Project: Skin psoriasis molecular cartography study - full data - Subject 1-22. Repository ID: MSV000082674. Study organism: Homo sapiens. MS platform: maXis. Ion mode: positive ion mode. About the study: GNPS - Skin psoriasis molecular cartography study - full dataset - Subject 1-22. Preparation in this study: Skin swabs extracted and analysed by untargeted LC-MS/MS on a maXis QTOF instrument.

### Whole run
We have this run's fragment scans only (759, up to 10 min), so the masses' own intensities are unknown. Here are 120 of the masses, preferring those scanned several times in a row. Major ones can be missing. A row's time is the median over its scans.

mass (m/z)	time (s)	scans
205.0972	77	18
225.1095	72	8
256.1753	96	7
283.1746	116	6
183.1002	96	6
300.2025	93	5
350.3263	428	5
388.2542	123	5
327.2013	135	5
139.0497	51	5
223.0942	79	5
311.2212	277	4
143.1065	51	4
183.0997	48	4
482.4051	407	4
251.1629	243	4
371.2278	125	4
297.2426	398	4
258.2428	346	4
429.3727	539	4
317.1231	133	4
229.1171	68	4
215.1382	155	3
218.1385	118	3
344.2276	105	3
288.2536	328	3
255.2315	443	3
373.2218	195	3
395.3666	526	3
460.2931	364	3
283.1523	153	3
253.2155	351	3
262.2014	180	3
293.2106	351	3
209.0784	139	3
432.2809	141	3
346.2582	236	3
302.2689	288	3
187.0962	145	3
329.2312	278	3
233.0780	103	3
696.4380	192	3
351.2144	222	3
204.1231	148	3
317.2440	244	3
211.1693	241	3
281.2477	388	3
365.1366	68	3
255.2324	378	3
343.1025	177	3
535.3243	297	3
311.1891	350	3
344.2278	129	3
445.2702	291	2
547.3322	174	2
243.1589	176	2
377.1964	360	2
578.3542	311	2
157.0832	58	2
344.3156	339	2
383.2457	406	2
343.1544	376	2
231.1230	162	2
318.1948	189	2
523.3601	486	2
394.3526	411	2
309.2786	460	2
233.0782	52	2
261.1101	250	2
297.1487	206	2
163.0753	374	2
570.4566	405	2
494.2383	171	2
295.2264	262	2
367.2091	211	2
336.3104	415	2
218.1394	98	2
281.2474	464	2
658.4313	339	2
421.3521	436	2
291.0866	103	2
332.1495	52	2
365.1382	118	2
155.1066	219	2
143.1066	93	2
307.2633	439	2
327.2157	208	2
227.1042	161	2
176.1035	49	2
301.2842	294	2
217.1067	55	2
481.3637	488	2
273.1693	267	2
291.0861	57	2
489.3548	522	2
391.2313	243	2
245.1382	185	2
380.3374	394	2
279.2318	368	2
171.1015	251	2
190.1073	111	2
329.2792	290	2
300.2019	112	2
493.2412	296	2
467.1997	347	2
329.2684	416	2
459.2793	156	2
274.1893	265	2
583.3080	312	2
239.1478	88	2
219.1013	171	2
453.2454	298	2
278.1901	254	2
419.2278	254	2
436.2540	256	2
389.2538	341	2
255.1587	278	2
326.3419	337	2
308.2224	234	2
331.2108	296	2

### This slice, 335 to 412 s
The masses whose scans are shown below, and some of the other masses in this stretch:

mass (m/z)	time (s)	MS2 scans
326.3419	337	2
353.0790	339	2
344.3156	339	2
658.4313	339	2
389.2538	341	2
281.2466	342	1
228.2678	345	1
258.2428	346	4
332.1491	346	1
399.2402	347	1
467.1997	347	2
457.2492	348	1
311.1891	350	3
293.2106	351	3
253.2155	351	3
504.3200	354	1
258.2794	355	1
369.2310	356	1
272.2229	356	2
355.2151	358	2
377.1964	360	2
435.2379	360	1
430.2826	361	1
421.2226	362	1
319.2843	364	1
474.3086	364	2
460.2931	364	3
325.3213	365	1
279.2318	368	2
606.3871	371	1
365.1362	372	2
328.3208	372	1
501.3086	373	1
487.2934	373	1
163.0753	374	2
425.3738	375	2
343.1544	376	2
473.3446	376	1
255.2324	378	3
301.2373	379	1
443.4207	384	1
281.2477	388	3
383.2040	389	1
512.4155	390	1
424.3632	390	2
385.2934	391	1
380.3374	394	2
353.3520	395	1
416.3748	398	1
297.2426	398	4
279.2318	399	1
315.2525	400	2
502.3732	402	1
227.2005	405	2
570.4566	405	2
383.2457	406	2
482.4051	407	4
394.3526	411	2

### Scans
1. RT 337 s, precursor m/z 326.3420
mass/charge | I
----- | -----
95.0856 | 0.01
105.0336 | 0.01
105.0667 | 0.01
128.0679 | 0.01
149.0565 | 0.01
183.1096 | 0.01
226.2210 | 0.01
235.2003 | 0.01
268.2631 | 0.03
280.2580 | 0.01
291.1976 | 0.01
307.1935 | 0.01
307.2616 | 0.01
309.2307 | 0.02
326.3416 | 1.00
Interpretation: Best ion formula, uncertain: C21H44NO+. A better scan would help confirm this.

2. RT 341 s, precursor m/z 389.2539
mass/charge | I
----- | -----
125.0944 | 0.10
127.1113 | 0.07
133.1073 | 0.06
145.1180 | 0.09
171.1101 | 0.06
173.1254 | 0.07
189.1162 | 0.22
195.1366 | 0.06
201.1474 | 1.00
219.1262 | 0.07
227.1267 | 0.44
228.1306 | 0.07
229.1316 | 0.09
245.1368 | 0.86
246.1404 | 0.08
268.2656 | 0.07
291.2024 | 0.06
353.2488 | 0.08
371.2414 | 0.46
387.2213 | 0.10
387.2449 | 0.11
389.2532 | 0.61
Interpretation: Best ion formula, uncertain: C20H37O7+.
Assigned peaks:
127.1113: C8H15O+
195.1366: C12H19O2+
201.1474: C11H21O3+
227.1267: C12H19O4+
245.1368: C12H21O5+
371.2414: C20H35O6+ loss of H2O
389.2532: C20H37O7+ precursor

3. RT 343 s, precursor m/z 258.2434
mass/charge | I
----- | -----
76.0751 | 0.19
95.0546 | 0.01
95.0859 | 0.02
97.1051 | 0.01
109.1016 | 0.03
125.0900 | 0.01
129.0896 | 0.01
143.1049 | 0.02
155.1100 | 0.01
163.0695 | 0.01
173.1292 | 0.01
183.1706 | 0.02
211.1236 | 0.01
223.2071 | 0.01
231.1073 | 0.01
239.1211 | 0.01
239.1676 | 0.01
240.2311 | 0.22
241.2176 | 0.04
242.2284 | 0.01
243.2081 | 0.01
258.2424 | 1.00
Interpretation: Ion C15H32NO2+, likely [M+H]+ of C15H31NO2; structure open. A better scan would help confirm this.
Possible structures for C15H31NO2 [M+H]+ (probability):
Lauric isopropanolamide, CCCCCCCCCCCC(=O)NCC(C)O: 0.19
N-(3-hydroxypropyl)dodecanamide, CCCCCCCCCCCC(=O)NCCCO: 0.08
none of these: 0.73
Assigned peaks:
76.0751: C3H10NO+
95.0859: C7H11+
109.1016: C8H13+
129.0896: C7H13O2+
240.2311: C15H30NO+ loss of H2O
258.2424: C15H32NO2+ precursor

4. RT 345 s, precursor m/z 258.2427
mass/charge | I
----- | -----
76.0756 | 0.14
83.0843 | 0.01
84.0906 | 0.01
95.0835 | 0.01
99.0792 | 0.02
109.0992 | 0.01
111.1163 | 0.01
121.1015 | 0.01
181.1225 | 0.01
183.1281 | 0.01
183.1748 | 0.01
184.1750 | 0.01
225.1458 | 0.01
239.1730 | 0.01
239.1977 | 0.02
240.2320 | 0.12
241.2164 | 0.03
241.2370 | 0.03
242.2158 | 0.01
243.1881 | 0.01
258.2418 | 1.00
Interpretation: [M+H]+ of C15H31NO2; a weak lead is Lauric isopropanolamide, CCCCCCCCCCCC(=O)NCC(C)O or something close to it. Class: Fatty Acyls.
Assigned peaks:
76.0756: C3H10NO+
83.0843: C6H11+
99.0792: C6H11O+
111.1163: C8H15+
121.1015: C9H13+
183.1748: C12H23O+ loss of C3H9NO
240.2320: C15H30NO+ loss of H2O
241.2164: C15H29O2+ loss of NH3
258.2418: C15H32NO2+ precursor

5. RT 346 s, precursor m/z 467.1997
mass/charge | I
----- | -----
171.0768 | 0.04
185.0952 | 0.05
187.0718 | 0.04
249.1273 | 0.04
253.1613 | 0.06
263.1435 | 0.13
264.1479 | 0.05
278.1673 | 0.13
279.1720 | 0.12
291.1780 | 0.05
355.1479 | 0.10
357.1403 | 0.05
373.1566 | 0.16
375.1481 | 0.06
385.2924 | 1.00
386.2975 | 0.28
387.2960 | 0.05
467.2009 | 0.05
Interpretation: Ion C25H33ClFO5+, likely [M+H]+ of C25H32ClFO5; structure open. Much of the strong signal is not assigned to this ion.

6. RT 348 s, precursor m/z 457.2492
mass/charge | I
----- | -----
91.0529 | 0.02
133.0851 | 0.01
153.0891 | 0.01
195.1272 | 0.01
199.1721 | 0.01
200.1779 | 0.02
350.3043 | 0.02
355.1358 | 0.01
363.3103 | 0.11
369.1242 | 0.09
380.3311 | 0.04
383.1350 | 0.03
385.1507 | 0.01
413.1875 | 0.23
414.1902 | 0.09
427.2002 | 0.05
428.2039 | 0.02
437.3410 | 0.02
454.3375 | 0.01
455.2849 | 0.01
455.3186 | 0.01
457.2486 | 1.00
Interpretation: Ion C29H33N2O3+, likely [M+H]+ of C29H32N2O3; structure open.
Possible structures (probability):
CCN(CC)c1ccc2c(c1)Oc1cc(C)c(N(CC)CC)cc1C21OC(=O)c2ccccc21 as [M+H]+: 0.21
CCN(CC)c1ccc2c(-c3ccccc3C(=O)OC)c3ccc(=[N+](CC)CC)cc-3oc2c1 as [M]+: 0.14
none of these: 0.65
Assigned peaks:
91.0529: C7H7+
413.1875: C26H25N2O3+ loss of C3H8
427.2002: C27H27N2O3+ loss of C2H6
457.2486: C29H33N2O3+ precursor

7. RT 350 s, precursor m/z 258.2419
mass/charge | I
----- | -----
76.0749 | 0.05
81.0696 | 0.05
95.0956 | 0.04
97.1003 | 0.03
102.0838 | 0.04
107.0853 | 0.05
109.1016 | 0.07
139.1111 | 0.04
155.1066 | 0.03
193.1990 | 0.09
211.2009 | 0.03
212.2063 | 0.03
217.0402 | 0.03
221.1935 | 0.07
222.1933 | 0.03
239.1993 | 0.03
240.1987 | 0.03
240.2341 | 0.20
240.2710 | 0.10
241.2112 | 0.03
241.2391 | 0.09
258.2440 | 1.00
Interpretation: Ion C15H32NO2+, likely [M+H]+ of C15H31NO2; structure open.

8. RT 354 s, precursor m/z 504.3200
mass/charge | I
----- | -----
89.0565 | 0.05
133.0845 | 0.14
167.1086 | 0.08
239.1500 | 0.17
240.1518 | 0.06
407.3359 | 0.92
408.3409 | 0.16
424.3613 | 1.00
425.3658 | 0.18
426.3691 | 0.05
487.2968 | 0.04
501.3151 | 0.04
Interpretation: Best ion formula, uncertain: C22H50NO9S+.

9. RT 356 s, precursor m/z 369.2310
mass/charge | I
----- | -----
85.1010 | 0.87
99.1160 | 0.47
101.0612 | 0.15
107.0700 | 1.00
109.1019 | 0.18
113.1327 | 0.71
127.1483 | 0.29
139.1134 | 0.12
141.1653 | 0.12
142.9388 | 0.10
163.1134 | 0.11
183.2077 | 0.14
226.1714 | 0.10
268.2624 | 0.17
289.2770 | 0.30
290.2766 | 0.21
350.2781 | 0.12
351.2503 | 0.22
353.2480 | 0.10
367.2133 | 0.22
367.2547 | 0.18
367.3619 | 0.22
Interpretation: Small ions: 127.1483 C9H19+, 113.1327 C8H17+, 109.1019 C8H13+, 107.0700 C4H11O3+, 99.1160 C7H15+, 85.1010 C6H13+. No confident formula. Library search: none.

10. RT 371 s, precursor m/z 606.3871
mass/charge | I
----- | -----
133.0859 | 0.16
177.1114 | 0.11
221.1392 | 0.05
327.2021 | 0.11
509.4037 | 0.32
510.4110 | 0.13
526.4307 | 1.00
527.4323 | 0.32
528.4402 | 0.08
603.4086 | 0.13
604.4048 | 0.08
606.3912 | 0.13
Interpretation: Best ion formula, uncertain: C27H60NO11S+.

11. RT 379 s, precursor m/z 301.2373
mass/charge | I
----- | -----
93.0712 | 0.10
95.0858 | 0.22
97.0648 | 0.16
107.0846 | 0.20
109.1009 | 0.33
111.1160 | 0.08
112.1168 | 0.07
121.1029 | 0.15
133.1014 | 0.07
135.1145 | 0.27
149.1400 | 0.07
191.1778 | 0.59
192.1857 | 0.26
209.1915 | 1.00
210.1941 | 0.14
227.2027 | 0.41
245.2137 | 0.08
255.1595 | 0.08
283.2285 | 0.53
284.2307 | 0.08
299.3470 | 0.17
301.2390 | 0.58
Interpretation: Small ions: 149.1400 C5H17N4O+, 111.1160 C8H15+, 109.1009 C8H13+, 95.0858 C7H11+. No confident formula. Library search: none.

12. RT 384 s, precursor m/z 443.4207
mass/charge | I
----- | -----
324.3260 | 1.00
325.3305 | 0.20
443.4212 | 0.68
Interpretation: Best ion formula, uncertain: C26H55N2O3+. Class: Fatty Acyls.
Possible structures for C26H55N2O3 [M]+ (probability):
CCCCCCCCCCCCCCCCCC(=O)NCCC[N+](C)(C)CC(O)CO: 0.49
none of these: 0.51
Assigned peaks:
324.3260: C21H42NO+
443.4212: C26H55N2O3+ precursor

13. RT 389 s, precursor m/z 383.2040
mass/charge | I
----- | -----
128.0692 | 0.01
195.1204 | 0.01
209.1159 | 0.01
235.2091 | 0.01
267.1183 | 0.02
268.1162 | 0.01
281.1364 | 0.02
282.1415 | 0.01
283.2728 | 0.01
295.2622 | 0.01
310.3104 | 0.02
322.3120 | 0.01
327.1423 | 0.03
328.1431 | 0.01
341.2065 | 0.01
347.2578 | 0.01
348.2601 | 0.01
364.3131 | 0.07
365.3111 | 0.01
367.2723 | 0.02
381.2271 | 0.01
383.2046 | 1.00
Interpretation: Best ion formula, uncertain: C18H32NaO7+.

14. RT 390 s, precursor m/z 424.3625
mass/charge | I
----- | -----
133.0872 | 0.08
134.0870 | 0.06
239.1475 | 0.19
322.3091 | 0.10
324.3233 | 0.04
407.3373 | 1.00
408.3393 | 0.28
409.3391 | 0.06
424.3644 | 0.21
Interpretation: Likely Laureth-5, CCCCCCCCCCCCOCCOCCOCCOCCOCCO or a close isomer (C22H46O6, [M+NH4]+).
Assigned peaks:
239.1475: C10H23O6+
322.3091: C21H40NO+
324.3233: C21H42NO+
407.3373: C22H47O6+ loss of NH3
424.3644: C22H50NO6+ precursor

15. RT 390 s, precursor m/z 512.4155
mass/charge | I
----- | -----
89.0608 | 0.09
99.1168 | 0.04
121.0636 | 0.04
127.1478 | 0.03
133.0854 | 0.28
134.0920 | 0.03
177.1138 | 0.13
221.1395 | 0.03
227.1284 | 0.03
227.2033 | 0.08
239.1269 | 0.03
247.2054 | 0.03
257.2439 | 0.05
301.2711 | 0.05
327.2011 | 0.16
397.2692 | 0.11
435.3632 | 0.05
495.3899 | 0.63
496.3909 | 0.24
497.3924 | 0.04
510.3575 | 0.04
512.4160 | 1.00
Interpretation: [M+NH4]+ of C26H54O8; a weak lead is Dodecylheptaglycol, CCCCCCCCCCCCOCCOCCOCCOCCOCCOCCOCCO or something close to it.
Assigned peaks:
99.1168: C7H15+
121.0636: C8H9O+
127.1478: C9H19+
133.0854: C6H13O3+
177.1138: C11H15NO+•
221.1395: C10H21O5+
227.1284: C12H19O4+
239.1269: C13H19O4+
247.2054: C17H27O+
327.2011: C14H31O8+
495.3899: C26H55O8+ loss of NH3
512.4160: C26H58NO8+ precursor

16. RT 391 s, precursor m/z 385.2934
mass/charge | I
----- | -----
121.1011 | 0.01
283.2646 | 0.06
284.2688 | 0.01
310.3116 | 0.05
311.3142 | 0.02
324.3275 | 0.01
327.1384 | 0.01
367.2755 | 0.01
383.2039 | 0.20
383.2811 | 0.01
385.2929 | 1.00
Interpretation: Best ion formula, uncertain: C20H42NaO5+. Another ion of the same compound would help confirm this.

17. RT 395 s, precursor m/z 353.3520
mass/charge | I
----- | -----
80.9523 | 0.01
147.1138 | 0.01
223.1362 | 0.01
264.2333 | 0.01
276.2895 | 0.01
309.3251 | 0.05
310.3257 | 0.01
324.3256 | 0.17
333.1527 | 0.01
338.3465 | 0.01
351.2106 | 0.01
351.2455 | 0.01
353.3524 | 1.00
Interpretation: Candidate ion formulas, none certain: C22H45N2O+ 0.34. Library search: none.

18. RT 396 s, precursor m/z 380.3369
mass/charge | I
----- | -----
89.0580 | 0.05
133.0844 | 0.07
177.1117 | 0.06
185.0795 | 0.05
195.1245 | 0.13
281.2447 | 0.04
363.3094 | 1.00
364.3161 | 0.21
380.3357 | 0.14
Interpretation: Likely 3,6,9,12-Tetraoxatetracosan-1-ol, CCCCCCCCCCCCOCCOCCOCCOCCO or a close isomer (C20H42O5, [M+NH4]+). Class: Organooxygen compounds.
Assigned peaks:
281.2447: C18H33O2+
363.3094: C20H43O5+ loss of NH3
380.3357: C20H46NO5+ precursor

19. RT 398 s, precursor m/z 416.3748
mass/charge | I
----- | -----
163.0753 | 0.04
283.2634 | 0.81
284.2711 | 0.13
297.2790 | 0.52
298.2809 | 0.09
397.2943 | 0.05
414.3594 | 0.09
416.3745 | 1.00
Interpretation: Best ion formula, uncertain: C24H50NO4+. A better scan would help confirm this.
Assigned peaks:
283.2634: C18H35O2+
297.2790: C19H37O2+
416.3745: C24H50NO4+ precursor

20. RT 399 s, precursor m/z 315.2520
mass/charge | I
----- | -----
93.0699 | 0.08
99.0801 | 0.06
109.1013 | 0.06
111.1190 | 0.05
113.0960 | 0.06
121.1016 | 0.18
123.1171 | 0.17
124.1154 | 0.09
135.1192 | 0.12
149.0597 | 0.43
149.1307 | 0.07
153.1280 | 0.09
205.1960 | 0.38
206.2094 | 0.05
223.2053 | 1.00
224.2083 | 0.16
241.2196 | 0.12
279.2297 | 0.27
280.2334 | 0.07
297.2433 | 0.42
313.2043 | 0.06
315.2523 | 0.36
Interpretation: A weak lead: MG 15:1, C18H34O4, [M+H]+.
Assigned peaks:
93.0699: C7H9+
99.0801: C6H11O+
109.1013: C8H13+
113.0960: C7H13O+
121.1016: C9H13+
123.1171: C9H15+
153.1280: C10H17O+
205.1960: C15H25+
223.2053: C15H27O+ loss of C3H8O3
279.2297: C18H31O2+ loss of 2 H2O
297.2433: C18H33O3+ loss of H2O
315.2523: C18H35O4+ precursor

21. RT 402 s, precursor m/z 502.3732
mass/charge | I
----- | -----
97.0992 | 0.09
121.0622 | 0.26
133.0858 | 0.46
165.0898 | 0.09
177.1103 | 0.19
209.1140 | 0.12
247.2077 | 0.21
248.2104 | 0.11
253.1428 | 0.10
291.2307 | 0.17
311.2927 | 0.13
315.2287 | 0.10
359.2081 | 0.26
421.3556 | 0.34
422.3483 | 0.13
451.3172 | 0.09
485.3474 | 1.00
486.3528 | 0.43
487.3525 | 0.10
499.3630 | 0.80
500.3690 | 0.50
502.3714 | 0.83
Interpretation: Best ion formula, uncertain: C27H52NO7+.
Assigned peaks:
165.0898: C10H13O2+
253.1428: C14H21O4+
311.2927: C20H39O2+
359.2081: C18H31O7+
421.3556: C26H47NO3+•
422.3483: C22H48NO6+ loss of C5H4O
485.3474: C27H49O7+ loss of NH3
502.3714: C27H52NO7+ precursor

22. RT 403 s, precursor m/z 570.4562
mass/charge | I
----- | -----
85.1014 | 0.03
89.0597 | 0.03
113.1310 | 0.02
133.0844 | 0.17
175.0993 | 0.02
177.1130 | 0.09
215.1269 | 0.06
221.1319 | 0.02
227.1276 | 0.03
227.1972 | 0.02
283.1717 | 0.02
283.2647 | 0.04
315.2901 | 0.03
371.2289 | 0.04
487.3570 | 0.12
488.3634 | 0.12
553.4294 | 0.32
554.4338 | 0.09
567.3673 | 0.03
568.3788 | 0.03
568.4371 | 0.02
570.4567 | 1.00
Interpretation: Mass differences fit NH3 to 553.4294. Small ions: 113.1310 C8H17+, 89.0597 C4H9O2+, 85.1014 C6H13+. No confident formula. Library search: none.

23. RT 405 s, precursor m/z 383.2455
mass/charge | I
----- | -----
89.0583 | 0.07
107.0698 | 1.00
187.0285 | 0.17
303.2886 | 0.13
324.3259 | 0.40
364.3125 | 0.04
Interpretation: Likely 2-(2-tetradecoxyethoxy)ethyl hydrogen sulfate, CCCCCCCCCCCCCCOCCOCCOS(=O)(=O)O or a close isomer (C18H38O6S, [M+H]+). Class: Organic sulfuric acids and derivatives. A better scan would help confirm this.
Assigned peaks:
89.0583: C4H9O2+
107.0698: C4H11O3+
303.2886: C18H39O3+ loss of SO3

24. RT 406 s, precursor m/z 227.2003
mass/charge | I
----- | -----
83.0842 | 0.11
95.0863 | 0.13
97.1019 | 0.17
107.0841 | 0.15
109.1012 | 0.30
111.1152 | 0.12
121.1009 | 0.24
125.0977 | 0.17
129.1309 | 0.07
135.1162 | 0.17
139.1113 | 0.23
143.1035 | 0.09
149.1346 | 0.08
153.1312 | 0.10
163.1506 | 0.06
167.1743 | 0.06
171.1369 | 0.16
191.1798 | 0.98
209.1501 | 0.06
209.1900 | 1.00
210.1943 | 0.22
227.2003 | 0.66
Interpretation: [M+H]+ of C14H26O2; a weak lead is delta-Tetradecalactone, CCCCCCCCCC1CCCC(=O)O1 or something close to it.
Possible structures for C14H26O2 [M+H]+ (probability):
delta-Tetradecalactone, CCCCCCCCCC1CCCC(=O)O1: 0.36
gamma-Tetradecalactone, CCCCCCCCCCC1CCC(=O)O1: 0.07
8-heptyloxocan-2-one, CCCCCCCC1CCCCCC(=O)O1: 0.04
none of these: 0.53
Assigned peaks:
83.0842: C6H11+
95.0863: C7H11+
97.1019: C7H13+
107.0841: C8H11+
109.1012: C8H13+
121.1009: C9H13+
139.1113: C9H15O+ loss of C5H12O
171.1369: C10H19O2+ loss of C4H8
191.1798: C14H23+ loss of 2 H2O
209.1900: C14H25O+ loss of H2O
227.2003: C14H27O2+ precursor

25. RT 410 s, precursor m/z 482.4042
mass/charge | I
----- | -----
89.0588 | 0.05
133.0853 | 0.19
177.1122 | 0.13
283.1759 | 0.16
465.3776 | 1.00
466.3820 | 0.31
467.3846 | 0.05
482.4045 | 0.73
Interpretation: Ion C25H56NO7+, likely [M+NH4]+ of C25H52O7; structure open. Class: Organooxygen compounds.
Possible structures for C25H52O7 [M+NH4]+ (probability):
CCCCCCCCCCCCCOCCOCCOCCOCCOCCOCCO: 0.33
CC(C)CCCCCCCCCCOCCOCCOCCOCCOCCOCCO: 0.15
none of these: 0.52
Assigned peaks:
283.1759: C12H27O7+
465.3776: C25H53O7+ loss of NH3
482.4045: C25H56NO7+ precursor

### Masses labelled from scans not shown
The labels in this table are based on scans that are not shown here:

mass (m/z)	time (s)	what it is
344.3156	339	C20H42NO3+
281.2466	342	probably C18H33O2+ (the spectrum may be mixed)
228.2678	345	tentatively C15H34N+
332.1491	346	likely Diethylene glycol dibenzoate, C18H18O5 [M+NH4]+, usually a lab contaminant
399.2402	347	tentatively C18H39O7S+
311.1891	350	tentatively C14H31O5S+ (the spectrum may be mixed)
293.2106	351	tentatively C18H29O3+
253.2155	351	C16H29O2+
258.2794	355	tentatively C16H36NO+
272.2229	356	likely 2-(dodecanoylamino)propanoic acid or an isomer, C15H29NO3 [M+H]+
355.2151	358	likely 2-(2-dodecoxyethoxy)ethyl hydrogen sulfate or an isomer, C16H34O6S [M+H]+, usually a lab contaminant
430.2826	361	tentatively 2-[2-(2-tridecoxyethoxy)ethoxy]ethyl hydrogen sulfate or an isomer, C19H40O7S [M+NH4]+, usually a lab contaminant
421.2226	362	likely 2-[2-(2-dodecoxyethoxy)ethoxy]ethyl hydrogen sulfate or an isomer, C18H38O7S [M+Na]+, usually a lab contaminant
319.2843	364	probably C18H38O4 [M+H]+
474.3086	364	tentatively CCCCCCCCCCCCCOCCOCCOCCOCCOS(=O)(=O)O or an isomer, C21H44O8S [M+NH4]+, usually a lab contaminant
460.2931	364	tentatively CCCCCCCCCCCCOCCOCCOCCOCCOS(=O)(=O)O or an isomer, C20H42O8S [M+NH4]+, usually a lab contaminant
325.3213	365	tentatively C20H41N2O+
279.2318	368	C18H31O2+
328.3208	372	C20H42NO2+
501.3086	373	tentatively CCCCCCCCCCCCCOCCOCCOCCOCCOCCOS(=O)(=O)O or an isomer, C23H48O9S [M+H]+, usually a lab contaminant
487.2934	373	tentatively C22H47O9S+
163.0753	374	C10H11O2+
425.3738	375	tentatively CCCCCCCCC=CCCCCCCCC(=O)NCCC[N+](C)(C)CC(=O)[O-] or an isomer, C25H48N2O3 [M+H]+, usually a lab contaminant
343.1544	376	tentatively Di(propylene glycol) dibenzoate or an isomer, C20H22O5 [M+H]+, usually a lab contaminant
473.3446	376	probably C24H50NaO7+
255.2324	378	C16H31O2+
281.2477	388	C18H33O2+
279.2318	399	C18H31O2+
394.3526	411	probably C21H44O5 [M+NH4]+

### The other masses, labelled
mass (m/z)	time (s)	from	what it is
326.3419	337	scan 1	tentatively C21H44NO+
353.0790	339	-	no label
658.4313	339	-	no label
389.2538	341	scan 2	tentatively C20H37O7+
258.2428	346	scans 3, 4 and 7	tentatively Lauric isopropanolamide or an isomer, C15H31NO2 [M+H]+
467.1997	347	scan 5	probably C25H32ClFO5 [M+H]+ (the spectrum may be mixed)
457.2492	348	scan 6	probably C29H32N2O3 [M+H]+
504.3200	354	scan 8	tentatively C22H50NO9S+
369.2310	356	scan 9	no label
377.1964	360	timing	probably [M+Na]+ of the molecule that gives 355.2151 (likely 2-(2-dodecoxyethoxy)ethyl hydrogen sulfate or an isomer), usually a lab contaminant
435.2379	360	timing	probably [M+Na]+ of the molecule that gives 430.2826 (C19H40O7S), usually a lab contaminant
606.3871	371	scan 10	tentatively C27H60NO11S+
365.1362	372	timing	probably [M+Na]+ of the molecule that gives 343.1544 (tentatively Di(propylene glycol) dibenzoate or an isomer), usually a lab contaminant
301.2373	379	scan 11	no label
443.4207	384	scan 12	tentatively C26H55N2O3+
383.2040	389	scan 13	tentatively C18H32NaO7+
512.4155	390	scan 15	tentatively Dodecylheptaglycol or an isomer, C26H54O8 [M+NH4]+, usually a lab contaminant
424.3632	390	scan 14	likely Laureth-5 or an isomer, C22H46O6 [M+NH4]+, usually a lab contaminant
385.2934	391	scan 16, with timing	probably [M+Na]+ of the molecule that gives 380.3374 (likely 3,6,9,12-Tetraoxatetracosan-1-ol or an isomer), usually a lab contaminant
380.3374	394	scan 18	likely 3,6,9,12-Tetraoxatetracosan-1-ol or an isomer, C20H42O5 [M+NH4]+, usually a lab contaminant
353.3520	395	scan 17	no label
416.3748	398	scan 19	tentatively C24H50NO4+
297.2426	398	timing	probably [M+H-H2O]+ of the molecule that gives 315.2525 (tentatively MG 15:1)
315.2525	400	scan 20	tentatively MG 15:1, C18H34O4 [M+H]+
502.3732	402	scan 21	tentatively C27H52NO7+
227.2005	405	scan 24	tentatively delta-Tetradecalactone or an isomer, C14H26O2 [M+H]+
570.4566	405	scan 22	no label
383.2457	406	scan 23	likely 2-(2-tetradecoxyethoxy)ethyl hydrogen sulfate or an isomer, C18H38O6S [M+H]+, usually a lab contaminant
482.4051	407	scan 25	probably C25H52O7 [M+NH4]+

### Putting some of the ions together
- At 358 s, 2 masses probably come from one molecule, likely 2-(2-dodecoxyethoxy)ethyl hydrogen sulfate or an isomer (C16H34O6S), usually a lab contaminant: 355.2151 [M+H]+ and 377.1964 [M+Na]+.
- At 361 s, 2 masses probably come from one molecule, tentatively 2-[2-(2-tridecoxyethoxy)ethoxy]ethyl hydrogen sulfate or an isomer (C19H40O7S), usually a lab contaminant: 430.2826 [M+NH4]+ and 435.2379 [M+Na]+.
- At 376 s, 2 masses probably come from one molecule, tentatively Di(propylene glycol) dibenzoate or an isomer (C20H22O5), usually a lab contaminant: 343.1544 [M+H]+ and 365.1362 [M+Na]+.
- At 394 s, 2 masses probably come from one molecule, likely 3,6,9,12-Tetraoxatetracosan-1-ol or an isomer (C20H42O5), usually a lab contaminant: 380.3374 [M+NH4]+ and 385.2934 [M+Na]+.
- At 400 s, 2 masses probably come from one molecule, tentatively MG 15:1 (C18H34O4): 315.2525 [M+H]+ and 297.2426 [M+H-H2O]+.